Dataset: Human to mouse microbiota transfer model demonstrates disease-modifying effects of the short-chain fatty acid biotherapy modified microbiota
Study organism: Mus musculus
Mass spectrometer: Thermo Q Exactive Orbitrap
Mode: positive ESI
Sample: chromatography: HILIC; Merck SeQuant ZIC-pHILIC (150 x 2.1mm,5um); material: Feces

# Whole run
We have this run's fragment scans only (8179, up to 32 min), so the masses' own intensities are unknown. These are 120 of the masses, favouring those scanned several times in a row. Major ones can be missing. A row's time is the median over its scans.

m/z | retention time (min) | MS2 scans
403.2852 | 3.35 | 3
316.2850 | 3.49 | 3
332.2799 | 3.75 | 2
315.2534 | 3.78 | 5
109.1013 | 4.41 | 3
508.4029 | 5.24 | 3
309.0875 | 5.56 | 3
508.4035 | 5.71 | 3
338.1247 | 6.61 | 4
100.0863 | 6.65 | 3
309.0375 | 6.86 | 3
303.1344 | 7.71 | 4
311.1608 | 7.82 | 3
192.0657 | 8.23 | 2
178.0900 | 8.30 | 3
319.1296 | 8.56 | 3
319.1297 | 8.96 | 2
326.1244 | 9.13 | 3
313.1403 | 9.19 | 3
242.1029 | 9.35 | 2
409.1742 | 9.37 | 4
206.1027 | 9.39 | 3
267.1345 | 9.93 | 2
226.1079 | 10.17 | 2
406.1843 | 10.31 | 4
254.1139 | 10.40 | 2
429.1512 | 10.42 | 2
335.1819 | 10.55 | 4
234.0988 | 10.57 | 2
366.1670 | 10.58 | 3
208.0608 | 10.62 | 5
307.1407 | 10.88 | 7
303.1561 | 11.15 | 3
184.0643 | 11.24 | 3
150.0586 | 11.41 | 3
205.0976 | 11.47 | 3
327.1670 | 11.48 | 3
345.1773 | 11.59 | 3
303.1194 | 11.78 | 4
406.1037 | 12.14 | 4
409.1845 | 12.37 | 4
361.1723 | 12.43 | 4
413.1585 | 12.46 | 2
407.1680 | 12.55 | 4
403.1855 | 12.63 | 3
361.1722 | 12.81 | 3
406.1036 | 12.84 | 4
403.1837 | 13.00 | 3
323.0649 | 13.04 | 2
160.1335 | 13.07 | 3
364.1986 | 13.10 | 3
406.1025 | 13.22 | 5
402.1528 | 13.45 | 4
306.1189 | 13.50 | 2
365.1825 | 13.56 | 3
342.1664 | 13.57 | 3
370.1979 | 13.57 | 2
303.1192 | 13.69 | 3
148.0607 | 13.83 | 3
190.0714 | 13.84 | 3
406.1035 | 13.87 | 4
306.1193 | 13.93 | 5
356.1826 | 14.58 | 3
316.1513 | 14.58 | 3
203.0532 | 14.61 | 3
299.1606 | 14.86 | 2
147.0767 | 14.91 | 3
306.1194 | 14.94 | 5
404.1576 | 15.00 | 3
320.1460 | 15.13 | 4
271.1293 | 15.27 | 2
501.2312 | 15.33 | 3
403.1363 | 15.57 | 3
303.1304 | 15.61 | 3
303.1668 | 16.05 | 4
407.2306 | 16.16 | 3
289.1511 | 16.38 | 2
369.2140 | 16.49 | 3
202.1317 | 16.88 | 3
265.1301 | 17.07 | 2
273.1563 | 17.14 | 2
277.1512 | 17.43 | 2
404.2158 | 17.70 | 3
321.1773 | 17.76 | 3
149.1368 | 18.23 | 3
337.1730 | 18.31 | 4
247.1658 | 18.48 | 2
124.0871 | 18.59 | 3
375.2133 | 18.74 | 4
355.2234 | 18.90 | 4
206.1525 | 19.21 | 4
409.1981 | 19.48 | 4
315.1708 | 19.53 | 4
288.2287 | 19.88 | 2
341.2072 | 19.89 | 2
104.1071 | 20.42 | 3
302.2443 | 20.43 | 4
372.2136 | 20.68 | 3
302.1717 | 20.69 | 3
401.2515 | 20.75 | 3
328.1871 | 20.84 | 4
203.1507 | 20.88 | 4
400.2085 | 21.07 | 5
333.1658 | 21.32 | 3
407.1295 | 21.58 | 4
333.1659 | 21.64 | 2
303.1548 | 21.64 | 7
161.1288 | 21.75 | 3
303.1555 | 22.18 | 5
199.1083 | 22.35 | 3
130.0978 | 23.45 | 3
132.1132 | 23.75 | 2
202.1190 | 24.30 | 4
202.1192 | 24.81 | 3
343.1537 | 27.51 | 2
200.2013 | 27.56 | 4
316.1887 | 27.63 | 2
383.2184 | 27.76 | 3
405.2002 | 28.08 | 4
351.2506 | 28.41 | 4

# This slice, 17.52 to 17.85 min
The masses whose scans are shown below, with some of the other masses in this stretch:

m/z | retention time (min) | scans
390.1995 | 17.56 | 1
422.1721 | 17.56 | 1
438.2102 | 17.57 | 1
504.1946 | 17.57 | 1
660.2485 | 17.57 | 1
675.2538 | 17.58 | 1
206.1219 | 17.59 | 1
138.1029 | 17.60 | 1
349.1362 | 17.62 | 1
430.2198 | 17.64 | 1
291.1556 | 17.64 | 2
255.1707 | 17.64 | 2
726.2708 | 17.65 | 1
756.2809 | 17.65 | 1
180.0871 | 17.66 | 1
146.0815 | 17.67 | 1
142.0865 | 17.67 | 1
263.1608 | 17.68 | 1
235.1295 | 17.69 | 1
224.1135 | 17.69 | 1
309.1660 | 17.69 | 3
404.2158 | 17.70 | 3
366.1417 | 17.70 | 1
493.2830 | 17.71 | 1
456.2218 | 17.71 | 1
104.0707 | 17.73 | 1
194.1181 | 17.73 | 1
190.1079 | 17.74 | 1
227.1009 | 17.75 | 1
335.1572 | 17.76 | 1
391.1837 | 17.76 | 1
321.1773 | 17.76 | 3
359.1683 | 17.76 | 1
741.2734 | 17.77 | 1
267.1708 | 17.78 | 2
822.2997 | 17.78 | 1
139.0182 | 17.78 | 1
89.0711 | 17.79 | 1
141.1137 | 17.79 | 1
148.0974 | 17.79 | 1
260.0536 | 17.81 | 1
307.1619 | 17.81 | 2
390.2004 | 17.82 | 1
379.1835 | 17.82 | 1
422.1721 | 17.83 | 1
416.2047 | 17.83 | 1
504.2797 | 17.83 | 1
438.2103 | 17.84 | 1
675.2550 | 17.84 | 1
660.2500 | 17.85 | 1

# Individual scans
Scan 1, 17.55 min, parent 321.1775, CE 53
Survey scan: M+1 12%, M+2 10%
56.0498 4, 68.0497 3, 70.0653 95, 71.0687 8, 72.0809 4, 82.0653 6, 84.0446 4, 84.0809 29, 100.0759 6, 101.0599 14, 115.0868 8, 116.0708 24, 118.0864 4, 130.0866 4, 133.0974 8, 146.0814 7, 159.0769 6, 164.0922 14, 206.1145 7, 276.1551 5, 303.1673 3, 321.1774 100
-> C12H25N4O6+; most likely C12H24N4O6 as [M+H]+. No structure assigned. (p = 0.96).
Fragment ions:
- 70.0653: C4H8N+
- 72.0809: C4H10N+
- 82.0653: C5H8N+
- 84.0446: C4H6NO+
- 84.0809: C5H10N+
- 100.0759: C5H10NO+
- 101.0599: C5H9O2+
- 115.0868: C5H11N2O+
- 116.0708: C5H10NO2+
- 118.0864: C5H12NO2+
- 130.0866: C6H12NO2+
- 133.0974: C5H13N2O2+
- 146.0814: C6H12NO3+
- 159.0769: C6H11N2O3+
- 164.0922: C6H14NO4+
- 206.1145: C7H16N3O4+
- 276.1551: C11H22N3O5+ (CH3NO lost)
- 321.1774: C12H25N4O6+ precursor

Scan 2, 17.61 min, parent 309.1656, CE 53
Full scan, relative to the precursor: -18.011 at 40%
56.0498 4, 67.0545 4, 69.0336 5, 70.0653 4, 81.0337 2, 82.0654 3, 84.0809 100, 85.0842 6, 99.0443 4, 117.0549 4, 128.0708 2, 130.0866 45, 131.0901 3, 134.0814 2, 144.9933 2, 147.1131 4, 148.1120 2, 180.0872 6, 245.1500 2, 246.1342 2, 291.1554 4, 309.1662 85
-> C12H25N2O7+; most likely C12H24N2O7 as [M+H]+. No structure assigned. (p = 0.97).
Fragment ions:
- 56.0498: C3H6N+
- 67.0545: C5H7+
- 69.0336: C4H5O+
- 70.0653: C4H8N+
- 84.0809: C5H10N+
- 99.0443: C5H7O2+
- 117.0549: C5H9O3+
- 130.0866: C6H12NO2+
- 180.0872: C6H14NO5+
- 291.1554: C12H23N2O6+ (H2O lost)
- 309.1662: C12H25N2O7+ precursor
Ranked candidates for C12H24N2O7 [M+H]+:
- fructosyl-lysine, NC(CCCCNCC(=O)C(O)C(O)C(O)CO)C(=O)O (0.28)
- NCCCCC(NCC1(O)OC(CO)C(O)C1O)C(=O)O (0.07)
- NC(CCCCNCC1(O)OCC(O)C(O)C1O)C(=O)O (0.05)
- NCCCCC(NCC(=O)C(O)C(O)C(O)CO)C(=O)O (0.05)
- NCCCCC(NCC1(O)OCC(O)C(O)C1O)C(=O)O (0.04)
- other (0.51)

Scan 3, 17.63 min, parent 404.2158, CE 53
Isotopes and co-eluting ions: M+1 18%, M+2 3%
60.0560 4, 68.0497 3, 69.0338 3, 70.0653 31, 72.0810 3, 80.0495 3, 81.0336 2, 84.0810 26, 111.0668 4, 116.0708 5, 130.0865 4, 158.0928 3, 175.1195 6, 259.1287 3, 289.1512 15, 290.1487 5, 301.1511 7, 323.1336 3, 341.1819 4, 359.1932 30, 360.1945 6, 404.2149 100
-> Neutral losses: CH3NO to 359.1932. Fragments with one fitting formula: 158.0928 C6H12N3O2+, 130.0865 C6H12NO2+, 116.0708 C5H10NO2+, 111.0668 C4H7N4+, 84.0810 C5H10N+, 81.0336 C5H5O+, 80.0495 C5H6N+, 72.0810 C4H10N+, 70.0653 C4H8N+, 69.0338 C4H5O+, 68.0497 C4H6N+. Candidate ion formulas, none certain: C16H30N5O7+ 0.22. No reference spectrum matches.

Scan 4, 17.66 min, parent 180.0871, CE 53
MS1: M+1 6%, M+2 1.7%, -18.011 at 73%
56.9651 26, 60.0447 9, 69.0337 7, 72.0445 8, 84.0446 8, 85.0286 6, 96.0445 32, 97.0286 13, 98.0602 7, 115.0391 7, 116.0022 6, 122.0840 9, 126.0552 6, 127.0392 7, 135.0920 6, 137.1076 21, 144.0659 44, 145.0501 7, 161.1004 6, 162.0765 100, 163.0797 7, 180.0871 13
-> C6H14NO5+; most likely C6H13NO5 as [M+H]+. No structure assigned. (p = 0.97).
Fragment ions:
- 60.0447: C2H6NO+
- 69.0337: C4H5O+
- 72.0445: C3H6NO+
- 84.0446: C4H6NO+
- 85.0286: C4H5O2+
- 96.0445: C5H6NO+
- 97.0286: C5H5O2+
- 98.0602: C5H8NO+
- 115.0391: C5H7O3+
- 126.0552: C6H8NO2+ (3 H2O lost)
- 127.0392: C6H7O3+ (2 H2O + NH3 lost)
- 144.0659: C6H10NO3+ (2 H2O lost)
- 145.0501: C6H9O4+ (H2O + NH3 lost)
- 162.0765: C6H12NO4+ (H2O lost)
- 180.0871: C6H14NO5+ precursor
Ranked candidates for C6H13NO5 [M+H]+:
- Glucosamine, NC1C(O)OC(CO)C(O)C1O (0.07)
- 3-amino-3-deoxy-glucopyranose, NC1C(O)C(O)OC(CO)C1O (0.07)
- 6-iminohexane-1,2,3,4,5-pentol, N=CC(O)C(O)C(O)C(O)CO (0.07)
- 2-amino-3,4,5,6-tetrahydroxyhexanal, NC(C=O)C(O)C(O)C(O)CO (0.05)
- other (0.74)

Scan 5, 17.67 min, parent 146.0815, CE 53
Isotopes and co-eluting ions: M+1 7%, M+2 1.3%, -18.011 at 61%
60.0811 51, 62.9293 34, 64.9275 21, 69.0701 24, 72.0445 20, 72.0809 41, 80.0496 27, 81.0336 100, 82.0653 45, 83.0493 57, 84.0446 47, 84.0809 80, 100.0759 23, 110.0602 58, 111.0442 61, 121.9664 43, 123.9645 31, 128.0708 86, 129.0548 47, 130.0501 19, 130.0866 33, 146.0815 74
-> Ion formula probably C6H12NO3+. (p = 0.81).
Fragment ions:
- 60.0811: C3H10N+ (C3H2O3 lost)
- 69.0701: C5H9+ (CH3NO3 lost)
- 72.0445: C3H6NO+ (C3H6O2 lost)
- 72.0809: C4H10N+ (C2H2O3 lost)
- 80.0496: C5H6N+
- 81.0336: C5H5O+
- 82.0653: C5H8N+ (CH2O2 + H2O lost)
- 83.0493: C5H7O+ (CH5NO2 lost)
- 84.0446: C4H6NO+ (C2H6O2 lost)
- 84.0809: C5H10N+ (CH2O3 lost)
- 100.0759: C5H10NO+ (CH2O2 lost)
- 110.0602: C6H8NO+ (2 H2O lost)
- 111.0442: C6H7O2+ (H2O + NH3 lost)
- 128.0708: C6H10NO2+ (H2O lost)
- 129.0548: C6H9O3+ (NH3 lost)
- 130.0501: C5H8NO3+ (CH4 lost)
- 146.0815: C6H12NO3+ precursor

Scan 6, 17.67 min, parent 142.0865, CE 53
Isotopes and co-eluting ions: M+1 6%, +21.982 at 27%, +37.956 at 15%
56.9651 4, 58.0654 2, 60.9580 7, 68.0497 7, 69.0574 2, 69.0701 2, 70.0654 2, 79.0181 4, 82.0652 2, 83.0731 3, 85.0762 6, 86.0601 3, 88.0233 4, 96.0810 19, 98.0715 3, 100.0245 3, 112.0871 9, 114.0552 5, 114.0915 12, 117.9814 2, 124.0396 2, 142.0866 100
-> Ion formula C7H12NO2+; adduct and structure open. (p = 0.96).
Fragment ions:
- 58.0654: C3H8N+ (C4H4O2 lost)
- 68.0497: C4H6N+ (C3H6O2 lost)
- 69.0701: C5H9+ (C2H3NO2 lost)
- 70.0654: C4H8N+ (C3H4O2 lost)
- 79.0181: C5H3O+
- 82.0652: C5H8N+ (C2H4O2 lost)
- 86.0601: C4H8NO+ (C3H4O lost)
- 96.0810: C6H10N+ (CH2O2 lost)
- 114.0552: C5H8NO2+ (C2H4 lost)
- 114.0915: C6H12NO+ (CO lost)
- 142.0866: C7H12NO2+ precursor

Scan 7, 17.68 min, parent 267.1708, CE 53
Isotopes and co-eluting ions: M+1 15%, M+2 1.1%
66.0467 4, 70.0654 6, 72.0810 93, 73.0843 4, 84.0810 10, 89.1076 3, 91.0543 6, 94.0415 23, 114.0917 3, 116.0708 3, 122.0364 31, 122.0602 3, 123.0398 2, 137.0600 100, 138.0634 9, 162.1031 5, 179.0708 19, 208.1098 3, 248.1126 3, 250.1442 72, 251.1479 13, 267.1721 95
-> Likely COc1cc(CCC(=O)NCCCCN)ccc1O (C14H22N2O3, [M+H]+). (p = 0.74).
Fragment ions:
- 70.0654: C4H8N+
- 72.0810: C4H10N+
- 84.0810: C5H10N+
- 91.0543: C7H7+ benzyl/tropylium
- 94.0415: C6H6O+•
- 122.0364: C7H6O2+•
- 137.0600: C8H9O2+
- 179.0708: C10H11O3+ (C4H12N2 lost)
- 250.1442: C14H20NO3+ (NH3 lost)
- 267.1721: C14H23N2O3+ precursor
Ranked candidates for C14H22N2O3 [M+H]+:
- COc1cc(CCC(=O)NCCCCN)ccc1O (0.74)
- other (0.26)

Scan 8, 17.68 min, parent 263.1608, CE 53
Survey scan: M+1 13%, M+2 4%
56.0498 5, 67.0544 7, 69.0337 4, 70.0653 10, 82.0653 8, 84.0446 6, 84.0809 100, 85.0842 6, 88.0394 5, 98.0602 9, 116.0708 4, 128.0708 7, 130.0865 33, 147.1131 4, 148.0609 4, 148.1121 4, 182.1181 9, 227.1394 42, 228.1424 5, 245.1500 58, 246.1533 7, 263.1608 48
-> C11H23N2O5+; most likely C11H22N2O5 as [M+H]+. No structure assigned. (p = 0.95). Likely class: Carboxylic acids and derivatives.
Fragment ions:
- 56.0498: C3H6N+
- 67.0544: C5H7+
- 69.0337: C4H5O+
- 70.0653: C4H8N+
- 82.0653: C5H8N+
- 84.0446: C4H6NO+
- 84.0809: C5H10N+
- 88.0394: C3H6NO2+
- 98.0602: C5H8NO+
- 128.0708: C6H10NO2+
- 130.0865: C6H12NO2+
- 147.1131: C6H15N2O2+
- 148.1121: C10H14N+
- 182.1181: C10H16NO2+
- 227.1394: C11H19N2O3+ (2 H2O lost)
- 245.1500: C11H21N2O4+ (H2O lost)
- 263.1608: C11H23N2O5+ precursor

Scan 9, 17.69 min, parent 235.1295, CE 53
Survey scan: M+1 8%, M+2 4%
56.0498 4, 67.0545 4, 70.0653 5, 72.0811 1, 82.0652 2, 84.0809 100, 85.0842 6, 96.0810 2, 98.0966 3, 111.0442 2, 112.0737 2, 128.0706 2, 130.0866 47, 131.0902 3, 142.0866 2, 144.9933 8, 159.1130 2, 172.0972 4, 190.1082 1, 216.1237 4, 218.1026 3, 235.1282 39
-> C9H19N2O5+; most likely C9H18N2O5 as [M+H]+. No structure assigned. (p = 0.98). Likely class: Carboxylic acids and derivatives.
Fragment ions:
- 56.0498: C3H6N+
- 70.0653: C4H8N+
- 84.0809: C5H10N+
- 130.0866: C6H12NO2+
- 235.1282: C9H19N2O5+ precursor
Ranked candidates for C9H18N2O5 [M+H]+:
- 2-amino-6-[(2-carboxy-2-hydroxyethyl)amino]hexanoic acid, NC(CCCCNCC(O)C(=O)O)C(=O)O (0.28)
- other (0.72)

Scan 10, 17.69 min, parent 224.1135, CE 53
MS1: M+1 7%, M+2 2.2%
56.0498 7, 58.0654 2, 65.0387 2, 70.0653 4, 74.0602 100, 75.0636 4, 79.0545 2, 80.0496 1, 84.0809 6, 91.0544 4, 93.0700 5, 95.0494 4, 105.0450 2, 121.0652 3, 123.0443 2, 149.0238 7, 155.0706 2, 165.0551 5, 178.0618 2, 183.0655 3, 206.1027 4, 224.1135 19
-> Ion formula probably C8H18NO6+. This spectrum alone may not be enough to confirm it. (p = 0.62).
Fragment ions:
- 56.0498: C3H6N+
- 74.0602: C3H8NO+
- 84.0809: C5H10N+
- 91.0544: C7H7+
- 93.0700: C7H9+
- 206.1027: C8H16NO5+ (H2O lost)
- 224.1135: C8H18NO6+ precursor
Ranked candidates for C8H17NO6 [M+H]+:
- N-(1,3,4,5,6-pentahydroxyhexan-2-yl)acetamide, CC(=O)NC(CO)C(O)C(O)C(O)CO (0.12)
- N-[(2S,3R,4R,5R)-2,3,4,5,6-pentahydroxyhexyl]acetamide, CC(=O)NCC(O)C(O)C(O)C(O)CO (0.06)
- CC(=O)NCC(O)OC(CO)C(O)CO (0.03)
- other (0.79)

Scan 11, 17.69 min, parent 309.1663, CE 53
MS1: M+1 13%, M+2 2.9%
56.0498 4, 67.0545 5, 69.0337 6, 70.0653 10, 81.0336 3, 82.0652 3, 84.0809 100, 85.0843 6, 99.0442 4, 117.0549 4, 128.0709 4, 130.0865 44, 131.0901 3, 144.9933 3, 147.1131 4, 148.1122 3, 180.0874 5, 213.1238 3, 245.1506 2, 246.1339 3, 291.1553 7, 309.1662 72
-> C12H25N2O7+; most likely C12H24N2O7 as [M+H]+. No structure assigned. (p = 0.98).
Fragment ions:
- 56.0498: C3H6N+
- 67.0545: C5H7+
- 69.0337: C4H5O+
- 70.0653: C4H8N+
- 84.0809: C5H10N+
- 99.0442: C5H7O2+
- 117.0549: C5H9O3+
- 128.0709: C6H10NO2+
- 130.0865: C6H12NO2+
- 180.0874: C6H14NO5+
- 291.1553: C12H23N2O6+ (H2O lost)
- 309.1662: C12H25N2O7+ precursor
Ranked candidates for C12H24N2O7 [M+H]+:
- fructosyl-lysine, NC(CCCCNCC(=O)C(O)C(O)C(O)CO)C(=O)O (0.28)
- NCCCCC(NCC1(O)OC(CO)C(O)C1O)C(=O)O (0.07)
- NC(CCCCNCC1(O)OCC(O)C(O)C1O)C(=O)O (0.05)
- NCCCCC(NCC(=O)C(O)C(O)C(O)CO)C(=O)O (0.05)
- NCCCCC(NCC1(O)OCC(O)C(O)C1O)C(=O)O (0.04)
- other (0.51)

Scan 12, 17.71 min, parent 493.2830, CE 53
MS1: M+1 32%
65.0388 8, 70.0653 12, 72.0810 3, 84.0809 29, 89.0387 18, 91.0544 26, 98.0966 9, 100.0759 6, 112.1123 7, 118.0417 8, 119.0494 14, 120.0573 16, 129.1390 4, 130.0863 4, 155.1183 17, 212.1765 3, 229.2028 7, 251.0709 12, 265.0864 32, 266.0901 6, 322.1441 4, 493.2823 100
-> C28H37N4O4+; most likely C28H36N4O4 as [M+H]+. No structure assigned. (p = 0.94).
Fragment ions:
- 65.0388: C5H5+
- 70.0653: C4H8N+
- 72.0810: C4H10N+
- 84.0809: C5H10N+
- 89.0387: C7H5+
- 91.0544: C7H7+
- 98.0966: C6H12N+
- 100.0759: C5H10NO+
- 112.1123: C7H14N+
- 118.0417: C8H6O+•
- 119.0494: C8H7O+
- 120.0573: C8H8O+•
- 129.1390: C7H17N2+
- 130.0863: C6H12NO2+
- 155.1183: C8H15N2O+
- 212.1765: C11H22N3O+
- 229.2028: C11H25N4O+
- 251.0709: C16H11O3+
- 265.0864: C17H13O3+
- 322.1441: C20H20NO3+
- 493.2823: C28H37N4O4+ precursor
Ranked candidates for C28H36N4O4 [M+H]+:
- O=C1C2c3cc(ccc3OC2c2ccc(O)cc2)C2CC(O)=NCCCN1CCCCNCCCN2 (0.10)
- O=C1CC2NCCCNCCCCN(CCCN1)C(=O)C=Cc1ccc(O)c(c1)Oc1ccc2cc1 (0.04)
- other (0.86)

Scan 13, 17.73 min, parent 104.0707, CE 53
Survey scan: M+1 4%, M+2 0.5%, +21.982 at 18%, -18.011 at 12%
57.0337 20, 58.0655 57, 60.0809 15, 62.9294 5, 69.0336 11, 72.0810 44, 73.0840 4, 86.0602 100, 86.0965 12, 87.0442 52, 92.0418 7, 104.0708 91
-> [M+H]+ of C4H9NO2; best candidate, uncertain: gamma-Aminobutyric acid, NCCCC(=O)O. (p = 0.53).
Fragment ions:
- 57.0337: C3H5O+ (CH5NO lost)
- 58.0655: C3H8N+ (CH2O2 lost)
- 60.0809: C3H10N+ (CO2 lost)
- 69.0336: C4H5O+ (H2O + NH3 lost)
- 86.0602: C4H8NO+ (H2O lost)
- 87.0442: C4H7O2+ (NH3 lost)
- 104.0708: C4H10NO2+ precursor
Ranked candidates for C4H9NO2 [M+H]+:
- gamma-Aminobutyric acid, NCCCC(=O)O (0.53)
- 3-Aminobutanoic acid, CC(N)CC(=O)O (0.04)
- other (0.43)

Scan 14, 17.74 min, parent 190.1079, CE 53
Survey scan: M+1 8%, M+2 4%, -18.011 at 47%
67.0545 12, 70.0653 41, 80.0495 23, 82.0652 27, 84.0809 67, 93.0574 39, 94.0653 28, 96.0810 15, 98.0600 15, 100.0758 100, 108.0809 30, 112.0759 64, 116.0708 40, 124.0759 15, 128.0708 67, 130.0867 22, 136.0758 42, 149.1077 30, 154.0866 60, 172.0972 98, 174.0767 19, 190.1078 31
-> Ion formula C8H16NO4+; adduct and structure open. (p = 1.00).
Fragment ions:
- 67.0545: C5H7+
- 70.0653: C4H8N+
- 80.0495: C5H6N+
- 82.0652: C5H8N+
- 84.0809: C5H10N+
- 93.0574: C6H7N+•
- 94.0653: C6H8N+
- 96.0810: C6H10N+ (C2H6O4 lost)
- 98.0600: C5H8NO+ (C3H8O3 lost)
- 100.0758: C5H10NO+ (C3H6O3 lost)
- 108.0809: C7H10N+
- 112.0759: C6H10NO+ (C2H6O3 lost)
- 116.0708: C5H10NO2+ (C3H6O2 lost)
- 124.0759: C7H10NO+
- 128.0708: C6H10NO2+ (C2H6O2 lost)
- 130.0867: C6H12NO2+ (C2H4O2 lost)
- 136.0758: C8H10NO+ (3 H2O lost)
- 154.0866: C8H12NO2+ (2 H2O lost)
- 172.0972: C8H14NO3+ (H2O lost)
- 174.0767: C7H12NO4+ (CH4 lost)
- 190.1078: C8H16NO4+ precursor

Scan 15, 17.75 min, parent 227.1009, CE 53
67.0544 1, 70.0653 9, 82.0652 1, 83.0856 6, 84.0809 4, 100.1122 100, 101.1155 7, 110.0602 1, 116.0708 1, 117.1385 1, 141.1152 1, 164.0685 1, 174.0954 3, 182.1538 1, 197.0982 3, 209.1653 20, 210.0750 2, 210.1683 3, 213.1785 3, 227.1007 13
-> C8H16N2NaO4+; most likely C8H16N2O4 as [M+Na]+. No structure assigned. Another ion of the same compound would help confirm this. (p = 0.92).
Fragment ions:
- 70.0653: C4H8N+
- 83.0856: C6H11+
- 100.1122: C6H14N+
- 227.1007: C8H16N2NaO4+ precursor

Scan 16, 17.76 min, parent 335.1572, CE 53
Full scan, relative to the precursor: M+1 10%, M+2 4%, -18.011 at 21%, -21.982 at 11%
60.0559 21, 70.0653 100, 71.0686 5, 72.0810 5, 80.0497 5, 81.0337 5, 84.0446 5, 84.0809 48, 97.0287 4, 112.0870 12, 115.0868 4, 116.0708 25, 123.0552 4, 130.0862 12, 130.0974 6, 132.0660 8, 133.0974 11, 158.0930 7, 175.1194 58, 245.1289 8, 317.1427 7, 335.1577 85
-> Candidate ion formulas, none certain: C12H23N4O7+ 0.79. The first would be C12H22N4O7 as [M+H]+. If C12H23N4O7+: assigned product ions: 175.1194 C6H15N4O2+, 158.0930 C6H12N3O2+, 133.0974 C5H13N2O2+, 132.0660 C5H10NO3+, 130.0974 C5H12N3O+, 130.0862 C6H12NO2+, 123.0552 C6H7N2O+, 116.0708 C5H10NO2+, 115.0868 C5H11N2O+, 112.0870 C5H10N3+, 97.0287 C5H5O2+, 84.0809 C5H10N+, 84.0446 C4H6NO+, 81.0337 C5H5O+, 80.0497 C5H6N+, 72.0810 C4H10N+, 70.0653 C4H8N+. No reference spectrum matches.

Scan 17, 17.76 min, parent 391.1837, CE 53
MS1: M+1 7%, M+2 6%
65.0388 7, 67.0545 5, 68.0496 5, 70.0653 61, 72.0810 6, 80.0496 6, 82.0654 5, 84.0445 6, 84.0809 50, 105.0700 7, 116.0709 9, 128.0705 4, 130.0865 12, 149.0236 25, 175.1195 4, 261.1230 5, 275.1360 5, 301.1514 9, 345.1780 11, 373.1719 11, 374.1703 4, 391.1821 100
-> Neutral losses: H2O to 373.1719, CH2O2 to 345.1780. Candidate ion formulas, none certain: C21H25F2N2O3+ 0.77; C16H31N4O3S2+ 0.13. The first would be C21H24F2N2O3 as [M+H]+. If C21H25F2N2O3+: fragment formulas: 373.1719 C21H23F2N2O2+, 345.1780 C20H23F2N2O+, 301.1514 C18H19F2N2+, 275.1360 C16H17F2N2+, 261.1230 C14H17N2O3+, 149.0236 C8H5O3+, 130.0865 C6H12NO2+, 128.0705 C6H10NO2+, 116.0709 C5H10NO2+, 105.0700 C8H9+, 84.0809 C5H10N+, 84.0445 C4H6NO+, 82.0654 C5H8N+, 80.0496 C5H6N+, 72.0810 C4H10N+, 70.0653 C4H8N+, 68.0496 C4H6N+, 67.0545 C5H7+. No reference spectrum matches.

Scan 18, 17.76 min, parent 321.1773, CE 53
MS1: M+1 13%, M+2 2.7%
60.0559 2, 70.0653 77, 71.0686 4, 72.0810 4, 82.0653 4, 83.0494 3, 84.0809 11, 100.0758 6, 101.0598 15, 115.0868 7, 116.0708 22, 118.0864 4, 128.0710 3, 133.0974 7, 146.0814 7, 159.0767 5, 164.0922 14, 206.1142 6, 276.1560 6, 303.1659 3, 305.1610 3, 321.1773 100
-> C12H25N4O6+; most likely C12H24N4O6 as [M+H]+. No structure assigned. (p = 0.96).
Fragment ions:
- 70.0653: C4H8N+
- 72.0810: C4H10N+
- 82.0653: C5H8N+
- 84.0809: C5H10N+
- 100.0758: C5H10NO+
- 101.0598: C5H9O2+
- 115.0868: C5H11N2O+
- 116.0708: C5H10NO2+
- 118.0864: C5H12NO2+
- 133.0974: C5H13N2O2+
- 146.0814: C6H12NO3+
- 159.0767: C6H11N2O3+
- 164.0922: C6H14NO4+
- 206.1142: C7H16N3O4+
- 276.1560: C11H22N3O5+ (CH3NO lost)
- 321.1773: C12H25N4O6+ precursor

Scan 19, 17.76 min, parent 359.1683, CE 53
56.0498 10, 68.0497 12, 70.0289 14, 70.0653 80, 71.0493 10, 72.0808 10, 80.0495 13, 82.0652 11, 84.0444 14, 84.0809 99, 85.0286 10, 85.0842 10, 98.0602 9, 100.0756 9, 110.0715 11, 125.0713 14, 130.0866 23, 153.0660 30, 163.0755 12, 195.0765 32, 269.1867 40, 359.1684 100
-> Fragments with one fitting formula: 153.0660 C7H9N2O2+, 130.0866 C6H12NO2+, 125.0713 C6H9N2O+, 110.0715 C5H8N3+, 100.0756 C5H10NO+, 98.0602 C5H8NO+, 85.0286 C4H5O2+, 84.0809 C5H10N+, 84.0444 C4H6NO+, 82.0652 C5H8N+, 80.0495 C5H6N+, 72.0808 C4H10N+, 71.0493 C4H7O+, 70.0653 C4H8N+, 70.0289 C3H4NO+, 68.0497 C4H6N+, 56.0498 C3H6N+. No formula scored well. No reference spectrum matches. The spectrum may be mixed.

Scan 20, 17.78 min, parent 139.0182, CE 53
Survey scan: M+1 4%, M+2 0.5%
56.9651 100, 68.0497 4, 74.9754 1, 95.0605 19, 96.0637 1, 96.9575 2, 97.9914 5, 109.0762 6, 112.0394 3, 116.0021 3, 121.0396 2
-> No formula scored well. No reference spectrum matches.

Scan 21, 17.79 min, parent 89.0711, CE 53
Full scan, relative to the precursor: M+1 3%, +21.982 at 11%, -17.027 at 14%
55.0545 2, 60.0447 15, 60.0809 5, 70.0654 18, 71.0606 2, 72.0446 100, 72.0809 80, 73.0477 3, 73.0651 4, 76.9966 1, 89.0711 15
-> C3H9N2O+; most likely C3H8N2O as [M+H]+. No structure assigned. (p = 1.00).
Fragment ions:
- 60.0447: C2H6NO+ (CH3N lost)
- 72.0446: C3H6NO+ (NH3 lost)
- 89.0711: C3H9N2O+ precursor
Ranked candidates for C3H8N2O [M+H]+:
- beta-alaninamide, NCCC(N)=O (0.19)
- other (0.81)

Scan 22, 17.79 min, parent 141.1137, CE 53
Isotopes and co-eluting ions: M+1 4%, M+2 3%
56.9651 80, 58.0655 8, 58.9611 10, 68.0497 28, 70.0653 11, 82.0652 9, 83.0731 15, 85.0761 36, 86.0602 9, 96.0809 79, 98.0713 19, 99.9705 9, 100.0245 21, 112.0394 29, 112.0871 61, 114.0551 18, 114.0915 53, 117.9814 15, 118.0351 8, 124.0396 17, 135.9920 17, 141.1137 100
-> C6H13N4+; most likely C6H12N4 as [M+H]+. No structure assigned.

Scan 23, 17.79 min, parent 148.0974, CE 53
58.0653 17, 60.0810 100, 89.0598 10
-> Ion formula probably C6H14NO3+. (p = 0.81) The spectrum may be mixed.
Fragment ions:
- 58.0653: C3H8N+ (C3H6O3 lost)
- 60.0810: C3H10N+ (C3H4O3 lost)
- 89.0598: C4H9O2+ (C2H5NO lost)

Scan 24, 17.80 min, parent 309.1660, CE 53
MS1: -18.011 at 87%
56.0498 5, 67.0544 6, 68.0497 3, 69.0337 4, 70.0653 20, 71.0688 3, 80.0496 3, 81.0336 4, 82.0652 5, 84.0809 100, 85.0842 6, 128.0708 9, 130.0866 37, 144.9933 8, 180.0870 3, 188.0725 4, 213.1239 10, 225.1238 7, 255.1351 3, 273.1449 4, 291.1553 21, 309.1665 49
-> C12H25N2O7+; most likely C12H24N2O7 as [M+H]+. No structure assigned. (p = 0.99).
Fragment ions:
- 56.0498: C3H6N+
- 67.0544: C5H7+
- 69.0337: C4H5O+
- 70.0653: C4H8N+
- 81.0336: C5H5O+
- 82.0652: C5H8N+
- 84.0809: C5H10N+
- 128.0708: C6H10NO2+
- 130.0866: C6H12NO2+
- 213.1239: C10H17N2O3+
- 225.1238: C11H17N2O3+
- 291.1553: C12H23N2O6+ (H2O lost)
- 309.1665: C12H25N2O7+ precursor
Ranked candidates for C12H24N2O7 [M+H]+:
- fructosyl-lysine, NC(CCCCNCC(=O)C(O)C(O)C(O)CO)C(=O)O (0.28)
- NCCCCC(NCC1(O)OC(CO)C(O)C1O)C(=O)O (0.07)
- NC(CCCCNCC1(O)OCC(O)C(O)C1O)C(=O)O (0.05)
- NCCCCC(NCC(=O)C(O)C(O)C(O)CO)C(=O)O (0.05)
- NCCCCC(NCC1(O)OCC(O)C(O)C1O)C(=O)O (0.04)
- other (0.51)

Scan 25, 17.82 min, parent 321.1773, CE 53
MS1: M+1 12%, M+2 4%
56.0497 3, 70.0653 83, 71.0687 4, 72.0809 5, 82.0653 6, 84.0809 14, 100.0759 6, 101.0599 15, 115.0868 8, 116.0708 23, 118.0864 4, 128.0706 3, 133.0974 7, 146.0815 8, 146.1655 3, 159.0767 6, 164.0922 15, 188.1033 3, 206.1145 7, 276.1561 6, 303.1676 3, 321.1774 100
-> C12H25N4O6+; most likely C12H24N4O6 as [M+H]+. No structure assigned. (p = 0.96). Likely class: Carboxylic acids and derivatives.
Fragment ions:
- 70.0653: C4H8N+
- 72.0809: C4H10N+
- 82.0653: C5H8N+
- 84.0809: C5H10N+
- 100.0759: C5H10NO+
- 101.0599: C5H9O2+
- 115.0868: C5H11N2O+
- 116.0708: C5H10NO2+
- 118.0864: C5H12NO2+
- 133.0974: C5H13N2O2+
- 146.0815: C6H12NO3+
- 159.0767: C6H11N2O3+
- 164.0922: C6H14NO4+
- 206.1145: C7H16N3O4+
- 276.1561: C11H22N3O5+ (CH3NO lost)
- 321.1774: C12H25N4O6+ precursor

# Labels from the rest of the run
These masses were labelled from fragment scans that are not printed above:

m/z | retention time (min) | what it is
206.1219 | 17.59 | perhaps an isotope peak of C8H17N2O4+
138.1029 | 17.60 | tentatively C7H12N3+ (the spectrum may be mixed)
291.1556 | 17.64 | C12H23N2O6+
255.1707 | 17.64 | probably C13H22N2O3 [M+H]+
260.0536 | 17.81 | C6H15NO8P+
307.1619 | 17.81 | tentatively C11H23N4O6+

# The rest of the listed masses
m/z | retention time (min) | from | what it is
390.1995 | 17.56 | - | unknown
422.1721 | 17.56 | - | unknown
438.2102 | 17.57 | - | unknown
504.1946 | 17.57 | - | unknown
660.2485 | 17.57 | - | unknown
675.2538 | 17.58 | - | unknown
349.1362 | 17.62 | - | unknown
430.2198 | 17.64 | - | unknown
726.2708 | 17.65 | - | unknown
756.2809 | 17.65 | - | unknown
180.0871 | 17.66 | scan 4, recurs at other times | probably C6H13NO5 [M+H]+ (perhaps background, or a peak's tail)
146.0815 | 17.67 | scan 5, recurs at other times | tentatively C6H12NO3+ (perhaps background, or a peak's tail)
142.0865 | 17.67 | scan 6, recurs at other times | C7H12NO2+ (perhaps background, or a peak's tail)
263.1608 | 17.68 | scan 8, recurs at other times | probably C11H22N2O5 [M+H]+ (perhaps background, or a peak's tail)
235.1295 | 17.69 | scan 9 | probably C9H18N2O5 [M+H]+
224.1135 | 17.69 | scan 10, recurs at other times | tentatively C8H18NO6+ (perhaps background, or a peak's tail)
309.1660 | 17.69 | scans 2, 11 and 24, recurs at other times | probably C12H24N2O7 [M+H]+ (perhaps background, or a peak's tail)
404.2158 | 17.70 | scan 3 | unknown
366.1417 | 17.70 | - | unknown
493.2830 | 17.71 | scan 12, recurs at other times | probably C28H36N4O4 [M+H]+ (perhaps background, or a peak's tail)
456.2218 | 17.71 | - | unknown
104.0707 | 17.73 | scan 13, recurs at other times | tentatively gamma-Aminobutyric acid, C4H9NO2 [M+H]+ (perhaps background, or a peak's tail)
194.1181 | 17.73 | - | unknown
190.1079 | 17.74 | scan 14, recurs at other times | C8H16NO4+ (perhaps background, or a peak's tail)
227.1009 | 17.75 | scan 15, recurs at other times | probably C8H16N2O4 [M+Na]+ (perhaps background, or a peak's tail)
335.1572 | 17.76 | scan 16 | unknown
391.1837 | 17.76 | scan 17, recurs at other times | unknown (perhaps background, or a peak's tail)
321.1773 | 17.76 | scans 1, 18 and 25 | probably C12H24N4O6 [M+H]+
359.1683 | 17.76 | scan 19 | unknown
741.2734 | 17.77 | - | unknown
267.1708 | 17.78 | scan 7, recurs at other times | likely COc1cc(CCC(=O)NCCCCN)ccc1O, C14H22N2O3 [M+H]+ (perhaps background, or a peak's tail)
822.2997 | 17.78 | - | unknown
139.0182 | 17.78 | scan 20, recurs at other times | unknown (perhaps background, or a peak's tail)
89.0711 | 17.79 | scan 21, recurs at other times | probably C3H8N2O [M+H]+ (perhaps background, or a peak's tail)
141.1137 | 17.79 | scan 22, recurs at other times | probably C6H12N4 [M+H]+ (perhaps background, or a peak's tail)
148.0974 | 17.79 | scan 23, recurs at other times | tentatively C6H14NO3+ (the spectrum may be mixed) (perhaps background, or a peak's tail)
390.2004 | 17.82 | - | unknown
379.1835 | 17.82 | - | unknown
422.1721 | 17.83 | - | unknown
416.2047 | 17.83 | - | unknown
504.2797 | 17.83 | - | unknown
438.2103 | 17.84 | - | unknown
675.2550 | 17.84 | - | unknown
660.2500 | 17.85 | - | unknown